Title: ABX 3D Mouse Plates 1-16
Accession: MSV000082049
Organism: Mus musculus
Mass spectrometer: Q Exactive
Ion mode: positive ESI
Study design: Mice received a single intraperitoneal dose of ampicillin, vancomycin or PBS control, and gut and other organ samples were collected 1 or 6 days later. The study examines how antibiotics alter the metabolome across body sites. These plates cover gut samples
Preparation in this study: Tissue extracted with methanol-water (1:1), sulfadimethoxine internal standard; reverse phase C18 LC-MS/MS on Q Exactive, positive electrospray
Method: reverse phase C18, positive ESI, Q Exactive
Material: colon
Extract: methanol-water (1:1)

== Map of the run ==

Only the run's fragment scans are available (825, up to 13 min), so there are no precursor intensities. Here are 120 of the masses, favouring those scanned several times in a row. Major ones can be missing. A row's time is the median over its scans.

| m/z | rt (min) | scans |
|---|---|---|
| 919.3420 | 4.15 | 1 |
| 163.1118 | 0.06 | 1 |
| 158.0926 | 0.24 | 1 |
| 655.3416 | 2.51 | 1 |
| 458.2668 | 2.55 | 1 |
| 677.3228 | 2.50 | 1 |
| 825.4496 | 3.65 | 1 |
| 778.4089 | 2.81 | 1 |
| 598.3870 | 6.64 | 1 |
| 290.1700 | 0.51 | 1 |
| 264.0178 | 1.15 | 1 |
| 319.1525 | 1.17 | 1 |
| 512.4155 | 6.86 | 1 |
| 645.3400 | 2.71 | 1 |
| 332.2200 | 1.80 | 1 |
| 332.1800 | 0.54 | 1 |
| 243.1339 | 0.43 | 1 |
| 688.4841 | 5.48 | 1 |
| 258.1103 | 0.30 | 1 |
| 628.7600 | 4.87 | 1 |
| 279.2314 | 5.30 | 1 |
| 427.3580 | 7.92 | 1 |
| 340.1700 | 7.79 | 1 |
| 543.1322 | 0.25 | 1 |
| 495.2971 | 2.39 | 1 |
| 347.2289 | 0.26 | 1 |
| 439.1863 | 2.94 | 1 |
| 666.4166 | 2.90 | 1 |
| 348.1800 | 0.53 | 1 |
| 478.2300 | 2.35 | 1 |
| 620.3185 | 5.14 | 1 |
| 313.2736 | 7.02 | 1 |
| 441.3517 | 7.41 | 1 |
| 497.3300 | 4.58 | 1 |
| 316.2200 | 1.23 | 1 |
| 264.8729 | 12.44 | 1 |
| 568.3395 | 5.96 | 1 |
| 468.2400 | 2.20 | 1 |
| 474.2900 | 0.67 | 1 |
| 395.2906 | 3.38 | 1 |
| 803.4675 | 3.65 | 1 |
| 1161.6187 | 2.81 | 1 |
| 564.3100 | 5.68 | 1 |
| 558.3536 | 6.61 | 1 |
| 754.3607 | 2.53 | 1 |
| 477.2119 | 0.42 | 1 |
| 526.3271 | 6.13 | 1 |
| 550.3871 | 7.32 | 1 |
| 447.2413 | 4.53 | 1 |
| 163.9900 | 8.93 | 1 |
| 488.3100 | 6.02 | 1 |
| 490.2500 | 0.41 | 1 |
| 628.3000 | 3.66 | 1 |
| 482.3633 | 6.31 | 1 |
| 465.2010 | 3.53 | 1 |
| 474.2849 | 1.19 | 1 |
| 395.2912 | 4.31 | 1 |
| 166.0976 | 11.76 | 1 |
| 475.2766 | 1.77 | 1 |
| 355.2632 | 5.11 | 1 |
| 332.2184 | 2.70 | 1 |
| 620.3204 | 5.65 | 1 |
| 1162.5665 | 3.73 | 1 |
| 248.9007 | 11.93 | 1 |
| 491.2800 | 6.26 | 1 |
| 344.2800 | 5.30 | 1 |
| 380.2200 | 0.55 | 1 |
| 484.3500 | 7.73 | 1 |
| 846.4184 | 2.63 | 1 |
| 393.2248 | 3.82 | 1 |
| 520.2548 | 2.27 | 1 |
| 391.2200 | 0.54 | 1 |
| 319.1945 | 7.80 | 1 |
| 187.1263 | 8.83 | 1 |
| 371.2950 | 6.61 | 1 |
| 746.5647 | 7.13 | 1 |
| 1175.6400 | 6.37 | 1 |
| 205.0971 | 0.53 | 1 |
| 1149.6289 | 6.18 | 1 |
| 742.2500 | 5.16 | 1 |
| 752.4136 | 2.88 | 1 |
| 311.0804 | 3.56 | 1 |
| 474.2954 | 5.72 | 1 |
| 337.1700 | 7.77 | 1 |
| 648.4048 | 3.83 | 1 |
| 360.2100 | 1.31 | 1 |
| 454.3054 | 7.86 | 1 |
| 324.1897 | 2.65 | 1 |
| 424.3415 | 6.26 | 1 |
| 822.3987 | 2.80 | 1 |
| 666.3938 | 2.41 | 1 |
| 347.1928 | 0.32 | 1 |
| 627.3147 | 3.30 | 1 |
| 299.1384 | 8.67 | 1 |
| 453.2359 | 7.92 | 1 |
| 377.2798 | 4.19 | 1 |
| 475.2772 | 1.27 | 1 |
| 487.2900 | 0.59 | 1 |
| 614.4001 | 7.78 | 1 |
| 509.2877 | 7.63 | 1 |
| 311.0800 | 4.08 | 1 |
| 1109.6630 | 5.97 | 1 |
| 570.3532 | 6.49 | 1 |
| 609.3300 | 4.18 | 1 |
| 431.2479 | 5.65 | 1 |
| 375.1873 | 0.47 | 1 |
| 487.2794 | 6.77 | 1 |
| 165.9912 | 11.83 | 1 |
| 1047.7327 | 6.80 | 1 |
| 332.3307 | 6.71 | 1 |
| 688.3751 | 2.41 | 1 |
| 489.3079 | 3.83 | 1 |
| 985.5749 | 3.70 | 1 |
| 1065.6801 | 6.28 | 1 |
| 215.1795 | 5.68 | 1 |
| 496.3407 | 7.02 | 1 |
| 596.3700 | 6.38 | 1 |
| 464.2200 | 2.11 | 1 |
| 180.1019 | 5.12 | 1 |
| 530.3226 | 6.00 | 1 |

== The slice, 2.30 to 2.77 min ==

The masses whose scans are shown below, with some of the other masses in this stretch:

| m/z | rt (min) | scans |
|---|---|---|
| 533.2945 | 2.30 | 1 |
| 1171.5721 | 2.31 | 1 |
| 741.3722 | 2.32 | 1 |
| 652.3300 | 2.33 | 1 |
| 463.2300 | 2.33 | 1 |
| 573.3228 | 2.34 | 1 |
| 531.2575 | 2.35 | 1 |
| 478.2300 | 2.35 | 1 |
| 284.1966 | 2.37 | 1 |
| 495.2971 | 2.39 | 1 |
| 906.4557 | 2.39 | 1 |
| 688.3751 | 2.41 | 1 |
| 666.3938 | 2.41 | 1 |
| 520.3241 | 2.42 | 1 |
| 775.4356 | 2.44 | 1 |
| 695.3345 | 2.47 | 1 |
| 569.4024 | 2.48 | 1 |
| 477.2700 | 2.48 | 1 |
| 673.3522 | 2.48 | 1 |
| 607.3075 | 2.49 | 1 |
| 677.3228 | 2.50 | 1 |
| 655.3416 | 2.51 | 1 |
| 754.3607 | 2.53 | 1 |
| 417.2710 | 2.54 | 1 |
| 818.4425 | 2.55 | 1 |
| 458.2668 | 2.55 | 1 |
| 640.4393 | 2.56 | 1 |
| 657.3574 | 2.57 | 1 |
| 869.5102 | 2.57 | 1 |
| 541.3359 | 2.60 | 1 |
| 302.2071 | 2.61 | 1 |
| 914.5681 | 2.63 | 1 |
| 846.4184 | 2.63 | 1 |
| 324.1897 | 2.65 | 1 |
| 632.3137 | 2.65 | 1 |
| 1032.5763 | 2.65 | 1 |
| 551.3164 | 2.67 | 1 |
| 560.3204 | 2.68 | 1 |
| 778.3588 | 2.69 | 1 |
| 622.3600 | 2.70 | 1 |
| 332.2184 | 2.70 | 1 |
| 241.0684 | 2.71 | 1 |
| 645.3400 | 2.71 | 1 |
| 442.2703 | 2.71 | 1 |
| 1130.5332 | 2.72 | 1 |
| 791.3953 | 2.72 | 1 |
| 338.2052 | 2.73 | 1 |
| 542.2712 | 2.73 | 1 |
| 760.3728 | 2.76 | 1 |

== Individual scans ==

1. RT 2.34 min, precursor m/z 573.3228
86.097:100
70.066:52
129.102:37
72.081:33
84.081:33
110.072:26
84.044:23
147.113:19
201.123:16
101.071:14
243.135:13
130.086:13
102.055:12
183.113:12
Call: Likely formula C25H44N6O9 ([M+H]+, ion C25H45N6O9+). This scan alone may not settle the call. (p = 0.73).
Peaks: m/z 70.066 C4H8N+; m/z 72.081 C4H10N+; m/z 84.044 C4H6NO+; m/z 84.081 C5H10N+; m/z 86.097 C5H12N+; m/z 101.071 C4H9N2O+; m/z 102.055 C4H8NO2+; m/z 110.072 C5H8N3+; m/z 129.102 C6H13N2O+; m/z 130.086 C6H12NO2+; m/z 147.113 C6H15N2O2+; m/z 183.113 C9H15N2O2+; m/z 201.123 C9H17N2O3+

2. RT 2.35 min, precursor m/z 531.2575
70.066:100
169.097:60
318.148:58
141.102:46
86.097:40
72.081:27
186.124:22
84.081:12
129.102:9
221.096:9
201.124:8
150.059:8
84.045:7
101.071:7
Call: Ion formula probably C22H39N6O7S+. (p = 0.70).
Ranked candidates for C22H38N6O7S [M+H]+: CSCCC(NC(=O)C(C)NC(=O)C1CCCN1C(=O)C(NC(=O)C(N)CC(N)=O)C(C)C)C(=O)O (in silico): 0.17; not listed: 0.83
Peaks: m/z 70.066 C4H8N+; m/z 72.081 C4H10N+; m/z 84.045 C4H6NO+; m/z 84.081 C5H10N+; m/z 86.097 C5H12N+; m/z 101.071 C4H9N2O+; m/z 129.102 C6H13N2O+; m/z 141.102 C7H13N2O+; m/z 150.059 C5H12NO2S+; m/z 169.097 C8H13N2O2+; m/z 186.124 C8H16N3O2+; m/z 201.124 C9H17N2O3+

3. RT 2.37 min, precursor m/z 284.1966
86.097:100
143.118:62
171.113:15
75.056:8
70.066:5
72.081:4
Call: Ion formula probably C14H26N3O3+. This ion alone may not settle the call. (p = 0.77).
Peaks: m/z 70.066 C4H8N+; m/z 72.081 C4H10N+; m/z 75.056 C2H7N2O+; m/z 86.097 C5H12N+; m/z 143.118 C7H15N2O+; m/z 171.113 C8H15N2O2+

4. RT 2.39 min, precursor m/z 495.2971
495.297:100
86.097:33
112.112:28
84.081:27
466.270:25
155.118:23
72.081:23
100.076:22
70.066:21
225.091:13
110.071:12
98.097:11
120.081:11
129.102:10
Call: Likely formula C28H38N4O4 ([M+H]+, ion C28H39N4O4+). (p = 0.84).
Ranked candidates for C28H38N4O4 [M+H]+: O=C1CC2NCCCNCCCCN(CCCN1)C(=O)CCc1ccc(O)c(c1)Oc1ccc2cc1 (in silico): 0.17; not listed: 0.83
Peaks: m/z 70.066 C4H8N+; m/z 72.081 C4H10N+; m/z 84.081 C5H10N+; m/z 86.097 C5H12N+; m/z 98.097 C6H12N+; m/z 100.076 C5H10NO+; m/z 110.071 C5H8N3+; m/z 112.112 C7H14N+; m/z 120.081 C8H10N+; m/z 129.102 C6H13N2O+; m/z 155.118 C8H15N2O+; m/z 225.091 C15H13O2+; m/z 466.270 C27H36N3O4+ loss of CH3N; m/z 495.297 C28H39N4O4+ precursor

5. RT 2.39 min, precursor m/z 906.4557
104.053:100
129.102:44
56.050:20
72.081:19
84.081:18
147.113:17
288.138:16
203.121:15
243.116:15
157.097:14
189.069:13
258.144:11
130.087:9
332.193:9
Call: Small ions: 157.097 C7H13N2O2+, 147.113 C6H15N2O2+, 130.087 C6H12NO2+, 84.081 C5H10N+, 72.081 C4H10N+, 56.050 C3H6N+. Often a marker: 84.081 (lysine or pipecolate immonium); isomers are possible.

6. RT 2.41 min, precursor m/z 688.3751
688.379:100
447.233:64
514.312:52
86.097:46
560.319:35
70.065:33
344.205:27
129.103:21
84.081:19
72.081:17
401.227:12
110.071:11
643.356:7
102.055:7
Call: Likely formula C30H51N9O8 ([M+Na]+, ion C30H51N9NaO8+). (p = 0.90).
Peaks: m/z 70.065 C4H8N+; m/z 72.081 C4H10N+; m/z 84.081 C5H10N+; m/z 86.097 C5H12N+; m/z 102.055 C4H8NO2+; m/z 110.071 C5H8N3+; m/z 129.103 C6H13N2O+; m/z 643.356 C29H48N8NaO7+ loss of CH3NO; m/z 688.379 C30H51N9NaO8+ precursor

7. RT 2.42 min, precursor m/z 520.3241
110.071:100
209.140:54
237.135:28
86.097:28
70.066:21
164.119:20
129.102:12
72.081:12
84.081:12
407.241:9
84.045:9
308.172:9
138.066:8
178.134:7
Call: Likely formula C25H41N7O5 ([M+H]+, ion C25H42N7O5+). (p = 0.88). Likely class: Carboxylic acids and derivatives.
Peaks: m/z 70.066 C4H8N+; m/z 72.081 C4H10N+; m/z 84.045 C4H6NO+; m/z 84.081 C5H10N+; m/z 86.097 C5H12N+; m/z 110.071 C5H8N3+; m/z 129.102 C6H13N2O+; m/z 138.066 C6H8N3O+; m/z 164.119 C9H14N3+; m/z 178.134 C10H16N3+; m/z 209.140 C10H17N4O+; m/z 237.135 C11H17N4O2+; m/z 308.172 C14H22N5O3+; m/z 407.241 C19H31N6O4+

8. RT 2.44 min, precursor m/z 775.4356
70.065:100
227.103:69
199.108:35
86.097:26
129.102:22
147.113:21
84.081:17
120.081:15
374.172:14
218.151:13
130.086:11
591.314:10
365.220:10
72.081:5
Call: Ion formula probably C37H59N8O10+. (p = 0.59).
Peaks: m/z 70.065 C4H8N+; m/z 72.081 C4H10N+; m/z 84.081 C5H10N+; m/z 86.097 C5H12N+; m/z 120.081 C8H10N+; m/z 129.102 C6H13N2O+; m/z 130.086 C6H12NO2+; m/z 147.113 C6H15N2O2+; m/z 199.108 C9H15N2O3+; m/z 218.151 C9H20N3O3+; m/z 227.103 C10H15N2O4+; m/z 591.314 C28H43N6O8+

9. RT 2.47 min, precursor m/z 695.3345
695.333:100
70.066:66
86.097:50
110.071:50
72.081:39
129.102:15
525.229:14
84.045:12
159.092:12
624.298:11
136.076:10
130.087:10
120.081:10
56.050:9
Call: Ion formula probably C28H48N8NaO11+. This ion alone may not settle the call. (p = 0.69).
Peaks: m/z 56.050 C3H6N+; m/z 70.066 C4H8N+; m/z 72.081 C4H10N+; m/z 84.045 C4H6NO+; m/z 86.097 C5H12N+; m/z 110.071 C5H8N3+; m/z 120.081 C8H10N+; m/z 129.102 C6H13N2O+; m/z 130.087 C6H12NO2+; m/z 136.076 C8H10NO+; m/z 159.092 C10H11N2+; m/z 695.333 C28H48N8NaO11+ precursor

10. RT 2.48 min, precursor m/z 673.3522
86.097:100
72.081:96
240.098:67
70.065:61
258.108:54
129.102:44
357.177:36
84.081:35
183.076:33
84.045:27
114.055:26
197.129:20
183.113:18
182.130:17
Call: Ion formula probably C28H49N8O11+. (p = 0.71).
Peaks: m/z 70.065 C4H8N+; m/z 72.081 C4H10N+; m/z 84.045 C4H6NO+; m/z 84.081 C5H10N+; m/z 86.097 C5H12N+; m/z 114.055 C5H8NO2+; m/z 129.102 C6H13N2O+; m/z 182.130 C9H16N3O+; m/z 183.076 C8H11N2O3+; m/z 183.113 C9H15N2O2+; m/z 197.129 C10H17N2O2+; m/z 240.098 C10H14N3O4+; m/z 258.108 C10H16N3O5+

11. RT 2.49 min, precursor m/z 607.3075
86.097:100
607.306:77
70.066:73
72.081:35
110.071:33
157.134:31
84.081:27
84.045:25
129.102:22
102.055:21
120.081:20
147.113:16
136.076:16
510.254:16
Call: Small ions: 157.134 C8H17N2O+, 147.113 C6H15N2O2+, 120.081 C8H10N+, 110.071 C5H8N3+, 102.055 C4H8NO2+, 86.097 C5H12N+, 84.081 C5H10N+, 84.045 C4H6NO+, 72.081 C4H10N+, 70.066 C4H8N+. Often a marker: 120.081 (phenylalanine immonium), 110.071 (histidine immonium), 86.097 (leucine or isoleucine immonium); isomers are possible. Formula candidates: C27H47N2O13+, score 0.31.

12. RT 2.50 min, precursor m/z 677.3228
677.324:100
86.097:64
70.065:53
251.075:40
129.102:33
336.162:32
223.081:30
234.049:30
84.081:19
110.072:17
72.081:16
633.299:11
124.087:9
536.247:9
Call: Ion formula probably C28H46N8NaO10+. This ion alone may not settle the call. (p = 0.73).
Peaks: m/z 70.065 C4H8N+; m/z 72.081 C4H10N+; m/z 84.081 C5H10N+; m/z 86.097 C5H12N+; m/z 110.072 C5H8N3+; m/z 124.087 C6H10N3+; m/z 129.102 C6H13N2O+; m/z 234.049 C8H9N3NaO4+; m/z 677.324 C28H46N8NaO10+ precursor

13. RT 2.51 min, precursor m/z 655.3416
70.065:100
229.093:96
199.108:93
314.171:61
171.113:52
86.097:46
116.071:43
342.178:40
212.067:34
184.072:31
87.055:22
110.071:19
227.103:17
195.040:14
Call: Small ions: 171.113 C8H15N2O2+, 116.071 C5H10NO2+, 110.071 C5H8N3+, 87.055 C3H7N2O+, 86.097 C5H12N+, 70.065 C4H8N+. Often a marker: 110.071 (histidine immonium), 70.065 (proline immonium); isomers are possible.

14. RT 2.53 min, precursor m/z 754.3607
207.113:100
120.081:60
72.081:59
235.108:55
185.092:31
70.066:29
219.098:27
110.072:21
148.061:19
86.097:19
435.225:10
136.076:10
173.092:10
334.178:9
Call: Likely formula C33H51N7O13 ([M+H]+, ion C33H52N7O13+). (p = 0.88). Likely class: Carboxylic acids and derivatives.
Peaks: m/z 70.066 C4H8N+; m/z 72.081 C4H10N+; m/z 86.097 C5H12N+; m/z 110.072 C5H8N3+; m/z 120.081 C8H10N+; m/z 136.076 C8H10NO+; m/z 148.061 C5H10NO4+; m/z 173.092 C7H13N2O3+; m/z 185.092 C8H13N2O3+; m/z 207.113 C11H15N2O2+; m/z 235.108 C12H15N2O3+

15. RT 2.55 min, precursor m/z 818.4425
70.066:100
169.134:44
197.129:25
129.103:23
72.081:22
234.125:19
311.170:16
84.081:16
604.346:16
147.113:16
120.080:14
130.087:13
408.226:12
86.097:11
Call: [M+H]+ of C38H59N9O11; a weak lead is CC(C)C(N)C(=O)NC(CC(=O)O)C(=O)N1CCCC1C(=O)NC(C(=O)NC(CC(N)=O)C(=O)NC(Cc1ccccc1)C(=O)NC(CCCCN)C(=O)O)C(C)C or something close to it. (p = 0.62).
Peaks: m/z 70.066 C4H8N+; m/z 72.081 C4H10N+; m/z 84.081 C5H10N+; m/z 86.097 C5H12N+; m/z 120.080 C8H10N+; m/z 129.103 C6H13N2O+; m/z 130.087 C6H12NO2+; m/z 147.113 C6H15N2O2+; m/z 169.134 C9H17N2O+; m/z 197.129 C10H17N2O2+; m/z 234.125 C12H16N3O2+

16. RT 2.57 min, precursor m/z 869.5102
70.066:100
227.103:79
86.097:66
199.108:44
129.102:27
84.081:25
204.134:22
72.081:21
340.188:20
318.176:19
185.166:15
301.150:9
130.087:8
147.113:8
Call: Likely formula C39H68N10O12 ([M+H]+, ion C39H69N10O12+). (p = 0.78).
Peaks: m/z 70.066 C4H8N+; m/z 72.081 C4H10N+; m/z 84.081 C5H10N+; m/z 86.097 C5H12N+; m/z 129.102 C6H13N2O+; m/z 130.087 C6H12NO2+; m/z 147.113 C6H15N2O2+; m/z 185.166 C10H21N2O+; m/z 199.108 C9H15N2O3+; m/z 204.134 C8H18N3O3+; m/z 227.103 C10H15N2O4+

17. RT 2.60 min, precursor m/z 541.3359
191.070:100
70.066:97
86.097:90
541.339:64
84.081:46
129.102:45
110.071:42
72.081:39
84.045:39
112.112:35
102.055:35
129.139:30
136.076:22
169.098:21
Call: Ion formula probably C30H45N4O5+. (p = 0.63).
Peaks: m/z 70.066 C4H8N+; m/z 72.081 C4H10N+; m/z 84.045 C4H6NO+; m/z 84.081 C5H10N+; m/z 86.097 C5H12N+; m/z 102.055 C4H8NO2+; m/z 110.071 C5H8N3+; m/z 112.112 C7H14N+; m/z 129.102 C6H13N2O+; m/z 129.139 C7H17N2+; m/z 136.076 C8H10NO+; m/z 169.098 C8H13N2O2+; m/z 191.070 C11H11O3+; m/z 541.339 C30H45N4O5+ precursor

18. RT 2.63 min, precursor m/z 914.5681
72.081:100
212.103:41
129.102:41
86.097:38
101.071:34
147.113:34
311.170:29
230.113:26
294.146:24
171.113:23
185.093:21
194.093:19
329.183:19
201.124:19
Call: Ion formula probably C41H76N11O12+. (p = 0.69).
Peaks: m/z 72.081 C4H10N+; m/z 86.097 C5H12N+; m/z 101.071 C4H9N2O+; m/z 129.102 C6H13N2O+; m/z 147.113 C6H15N2O2+; m/z 171.113 C8H15N2O2+; m/z 185.093 C8H13N2O3+; m/z 194.093 C9H12N3O2+; m/z 201.124 C9H17N2O3+; m/z 212.103 C9H14N3O3+; m/z 230.113 C9H16N3O4+

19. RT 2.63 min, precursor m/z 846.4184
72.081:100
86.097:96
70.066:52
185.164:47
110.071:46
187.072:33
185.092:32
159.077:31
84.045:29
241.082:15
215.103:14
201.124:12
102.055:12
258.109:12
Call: Likely formula C35H59N9O15 ([M+H]+, ion C35H60N9O15+). This scan alone may not settle the call. (p = 0.76).
Peaks: m/z 70.066 C4H8N+; m/z 72.081 C4H10N+; m/z 84.045 C4H6NO+; m/z 86.097 C5H12N+; m/z 102.055 C4H8NO2+; m/z 110.071 C5H8N3+; m/z 159.077 C6H11N2O3+; m/z 185.092 C8H13N2O3+; m/z 185.164 C10H21N2O+; m/z 187.072 C7H11N2O4+; m/z 201.124 C9H17N2O3+; m/z 241.082 C10H13N2O5+

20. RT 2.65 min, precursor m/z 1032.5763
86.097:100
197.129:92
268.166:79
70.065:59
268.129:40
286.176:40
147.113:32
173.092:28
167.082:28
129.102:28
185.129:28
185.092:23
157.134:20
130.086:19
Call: Small ions: 173.092 C7H13N2O3+, 167.082 C8H11N2O2+, 157.134 C8H17N2O+, 147.113 C6H15N2O2+, 130.086 C6H12NO2+, 129.102 C6H13N2O+, 86.097 C5H12N+, 70.065 C4H8N+. Often a marker: 86.097 (leucine or isoleucine immonium), 70.065 (proline immonium); isomers are possible.

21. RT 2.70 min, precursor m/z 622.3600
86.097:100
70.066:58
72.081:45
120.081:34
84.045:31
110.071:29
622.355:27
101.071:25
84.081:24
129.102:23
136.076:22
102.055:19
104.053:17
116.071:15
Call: Small ions: 136.076 C8H10NO+, 129.102 C6H13N2O+, 120.081 C8H10N+, 116.071 C5H10NO2+, 110.071 C5H8N3+, 102.055 C4H8NO2+, 101.071 C4H9N2O+, 86.097 C5H12N+, 84.081 C5H10N+, 84.045 C4H6NO+, 72.081 C4H10N+, 70.066 C4H8N+. Often a marker: 136.076 (tyrosine immonium), 120.081 (phenylalanine immonium), 110.071 (histidine immonium); isomers are possible.

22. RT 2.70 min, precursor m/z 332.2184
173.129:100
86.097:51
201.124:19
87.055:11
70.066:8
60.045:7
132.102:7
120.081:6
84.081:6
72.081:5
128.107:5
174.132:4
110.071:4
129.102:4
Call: Likely formula C15H29N3O5 ([M+H]+, ion C15H30N3O5+). (p = 0.98). Likely class: Carboxylic acids and derivatives.
Ranked candidates for C15H29N3O5 [M+H]+: Ser-Ile-Ile, CCC(C)C(NC(=O)C(NC(=O)C(N)CO)C(C)CC)C(=O)O: 0.16; Ser-Ile-Leu, CCC(C)C(NC(=O)C(N)CO)C(=O)NC(CC(C)C)C(=O)O: 0.10; Ser-Leu-Leu, CC(C)CC(NC(=O)C(CC(C)C)NC(=O)C(N)CO)C(=O)O: 0.04; Ser-Leu-Ile, CCC(C)C(NC(=O)C(CC(C)C)NC(=O)C(N)CO)C(=O)O: 0.04; not listed: 0.66
Peaks: m/z 60.045 C2H6NO+; m/z 70.066 C4H8N+; m/z 72.081 C4H10N+; m/z 84.081 C5H10N+; m/z 86.097 C5H12N+; m/z 87.055 C3H7N2O+; m/z 120.081 C8H10N+; m/z 128.107 C7H14NO+; m/z 132.102 C6H14NO2+; m/z 173.129 C8H17N2O2+; m/z 201.124 C9H17N2O3+

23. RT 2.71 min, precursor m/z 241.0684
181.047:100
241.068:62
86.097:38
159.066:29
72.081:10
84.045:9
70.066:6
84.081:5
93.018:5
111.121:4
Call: Losses from the precursor: C2H4O2 to 181.047. Small ions: 84.045 C4H6NO+, 70.066 C4H8N+.

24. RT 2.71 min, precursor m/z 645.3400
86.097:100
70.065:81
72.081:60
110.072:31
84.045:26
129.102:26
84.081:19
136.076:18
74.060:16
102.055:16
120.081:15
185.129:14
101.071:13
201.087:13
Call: Small ions: 136.076 C8H10NO+, 120.081 C8H10N+, 110.072 C5H8N3+, 102.055 C4H8NO2+, 101.071 C4H9N2O+, 86.097 C5H12N+, 84.081 C5H10N+, 84.045 C4H6NO+, 74.060 C3H8NO+, 72.081 C4H10N+, 70.065 C4H8N+. Often a marker: 136.076 (tyrosine immonium), 110.072 (histidine immonium), 86.097 (leucine or isoleucine immonium); isomers are possible.

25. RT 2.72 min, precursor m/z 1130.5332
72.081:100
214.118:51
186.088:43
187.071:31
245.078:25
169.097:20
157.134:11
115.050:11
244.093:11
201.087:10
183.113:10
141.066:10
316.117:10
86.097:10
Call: Small ions: 169.097 C8H13N2O2+, 157.134 C8H17N2O+, 141.066 C6H9N2O2+, 115.050 C4H7N2O2+, 86.097 C5H12N+, 72.081 C4H10N+.

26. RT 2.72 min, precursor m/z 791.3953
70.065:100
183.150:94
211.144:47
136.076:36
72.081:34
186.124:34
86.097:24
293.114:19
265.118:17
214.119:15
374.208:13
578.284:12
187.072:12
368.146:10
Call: Likely formula C36H54N8O12 ([M+H]+, ion C36H55N8O12+). (p = 0.81). Likely class: Polypeptides.
Peaks: m/z 70.065 C4H8N+; m/z 72.081 C4H10N+; m/z 86.097 C5H12N+; m/z 136.076 C8H10NO+; m/z 183.150 C10H19N2O+; m/z 186.124 C8H16N3O2+; m/z 187.072 C7H11N2O4+; m/z 211.144 C11H19N2O2+; m/z 214.119 C9H16N3O3+; m/z 265.118 C13H17N2O4+

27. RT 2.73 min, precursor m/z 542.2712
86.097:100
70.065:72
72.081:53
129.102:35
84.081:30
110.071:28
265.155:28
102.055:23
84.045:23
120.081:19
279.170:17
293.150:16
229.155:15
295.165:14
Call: Likely formula C25H39N3O10 ([M+H]+, ion C25H40N3O10+). (p = 0.89). Likely class: Carboxylic acids and derivatives.
Ranked candidates for C25H39N3O10 [M+H]+: CCC(C)C(NC(=O)C(NCC(=O)C(O)C(O)C(O)CO)C(C)O)C(=O)NC(Cc1ccccc1)C(=O)O (in silico): 0.17; not listed: 0.83
Peaks: m/z 70.065 C4H8N+; m/z 72.081 C4H10N+; m/z 84.045 C4H6NO+; m/z 84.081 C5H10N+; m/z 86.097 C5H12N+; m/z 102.055 C4H8NO2+; m/z 110.071 C5H8N3+; m/z 120.081 C8H10N+; m/z 129.102 C6H13N2O+; m/z 229.155 C11H21N2O3+; m/z 265.155 C14H21N2O3+; m/z 279.170 C15H23N2O3+; m/z 293.150 C15H21N2O4+; m/z 295.165 C15H23N2O4+

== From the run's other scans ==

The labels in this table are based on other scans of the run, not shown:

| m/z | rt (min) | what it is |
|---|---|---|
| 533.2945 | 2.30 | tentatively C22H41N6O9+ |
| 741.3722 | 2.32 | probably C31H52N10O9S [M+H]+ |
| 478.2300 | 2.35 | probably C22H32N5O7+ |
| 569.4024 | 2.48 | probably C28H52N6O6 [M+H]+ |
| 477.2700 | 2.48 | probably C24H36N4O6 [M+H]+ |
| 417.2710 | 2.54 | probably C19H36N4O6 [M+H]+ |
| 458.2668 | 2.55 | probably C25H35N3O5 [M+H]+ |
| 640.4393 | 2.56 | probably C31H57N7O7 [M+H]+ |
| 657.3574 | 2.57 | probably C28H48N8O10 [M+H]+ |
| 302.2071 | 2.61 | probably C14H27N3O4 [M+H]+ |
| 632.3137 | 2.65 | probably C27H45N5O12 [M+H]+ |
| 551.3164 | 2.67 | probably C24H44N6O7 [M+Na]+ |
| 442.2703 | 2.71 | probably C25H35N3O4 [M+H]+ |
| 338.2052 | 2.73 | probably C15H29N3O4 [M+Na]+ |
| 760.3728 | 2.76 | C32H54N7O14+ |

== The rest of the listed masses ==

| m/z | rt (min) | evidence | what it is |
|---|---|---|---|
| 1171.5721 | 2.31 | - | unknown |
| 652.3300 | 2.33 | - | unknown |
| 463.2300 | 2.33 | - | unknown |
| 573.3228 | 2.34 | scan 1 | probably C25H44N6O9 [M+H]+ |
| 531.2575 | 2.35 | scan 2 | tentatively C22H39N6O7S+ |
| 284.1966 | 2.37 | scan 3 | tentatively C14H26N3O3+ |
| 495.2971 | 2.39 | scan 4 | probably C28H38N4O4 [M+H]+ |
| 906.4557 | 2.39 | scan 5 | unknown |
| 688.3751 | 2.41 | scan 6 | probably C30H51N9O8 [M+Na]+ |
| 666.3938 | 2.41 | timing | probably [M+H]+ of the molecule that gives 688.3751 (C30H51N9O8) |
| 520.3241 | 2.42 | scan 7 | probably C25H41N7O5 [M+H]+ |
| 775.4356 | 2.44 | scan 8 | tentatively C37H59N8O10+ |
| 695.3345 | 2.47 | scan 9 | tentatively C28H48N8NaO11+ |
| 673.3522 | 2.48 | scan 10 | tentatively C28H49N8O11+ |
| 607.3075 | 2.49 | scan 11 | unknown |
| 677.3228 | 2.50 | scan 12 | tentatively C28H46N8NaO10+ |
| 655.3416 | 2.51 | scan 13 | unknown |
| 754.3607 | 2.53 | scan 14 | probably C33H51N7O13 [M+H]+ |
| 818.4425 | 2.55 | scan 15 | tentatively CC(C)C(N)C(=O)NC(CC(=O)O)C(=O)N1CCCC1C(=O)NC(C(=O)NC(CC(N)=O)C(=O)NC(Cc1ccccc1)C(=O)NC(CCCCN)C(=O)O)C(C)C or an isomer, C38H59N9O11 [M+H]+ |
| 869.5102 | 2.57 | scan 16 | probably C39H68N10O12 [M+H]+ |
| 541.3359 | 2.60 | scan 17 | tentatively C30H45N4O5+ |
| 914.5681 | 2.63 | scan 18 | tentatively C41H76N11O12+ |
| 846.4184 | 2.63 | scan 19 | probably C35H59N9O15 [M+H]+ |
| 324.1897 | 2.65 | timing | probably [M+Na]+ of the molecule that gives 302.2071 (C14H27N3O4) |
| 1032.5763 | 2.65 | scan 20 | unknown |
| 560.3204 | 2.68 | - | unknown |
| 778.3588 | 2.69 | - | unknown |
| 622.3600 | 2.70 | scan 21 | unknown |
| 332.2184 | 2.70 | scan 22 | probably C15H29N3O5 [M+H]+ |
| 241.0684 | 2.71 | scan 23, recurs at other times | unknown (perhaps background, or a peak's tail) |
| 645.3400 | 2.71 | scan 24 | unknown |
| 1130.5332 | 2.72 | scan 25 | unknown |
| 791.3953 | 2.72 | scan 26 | probably C36H54N8O12 [M+H]+ |
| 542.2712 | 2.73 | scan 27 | probably C25H39N3O10 [M+H]+ |

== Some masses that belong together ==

- At 2.41 min, 2 masses probably come from one molecule, C30H51N9O8: 688.3751 [M+Na]+ and 666.3938 [M+H]+.
- At 2.61 min, 2 masses probably come from one molecule, C14H27N3O4: 302.2071 [M+H]+ and 324.1897 [M+Na]+.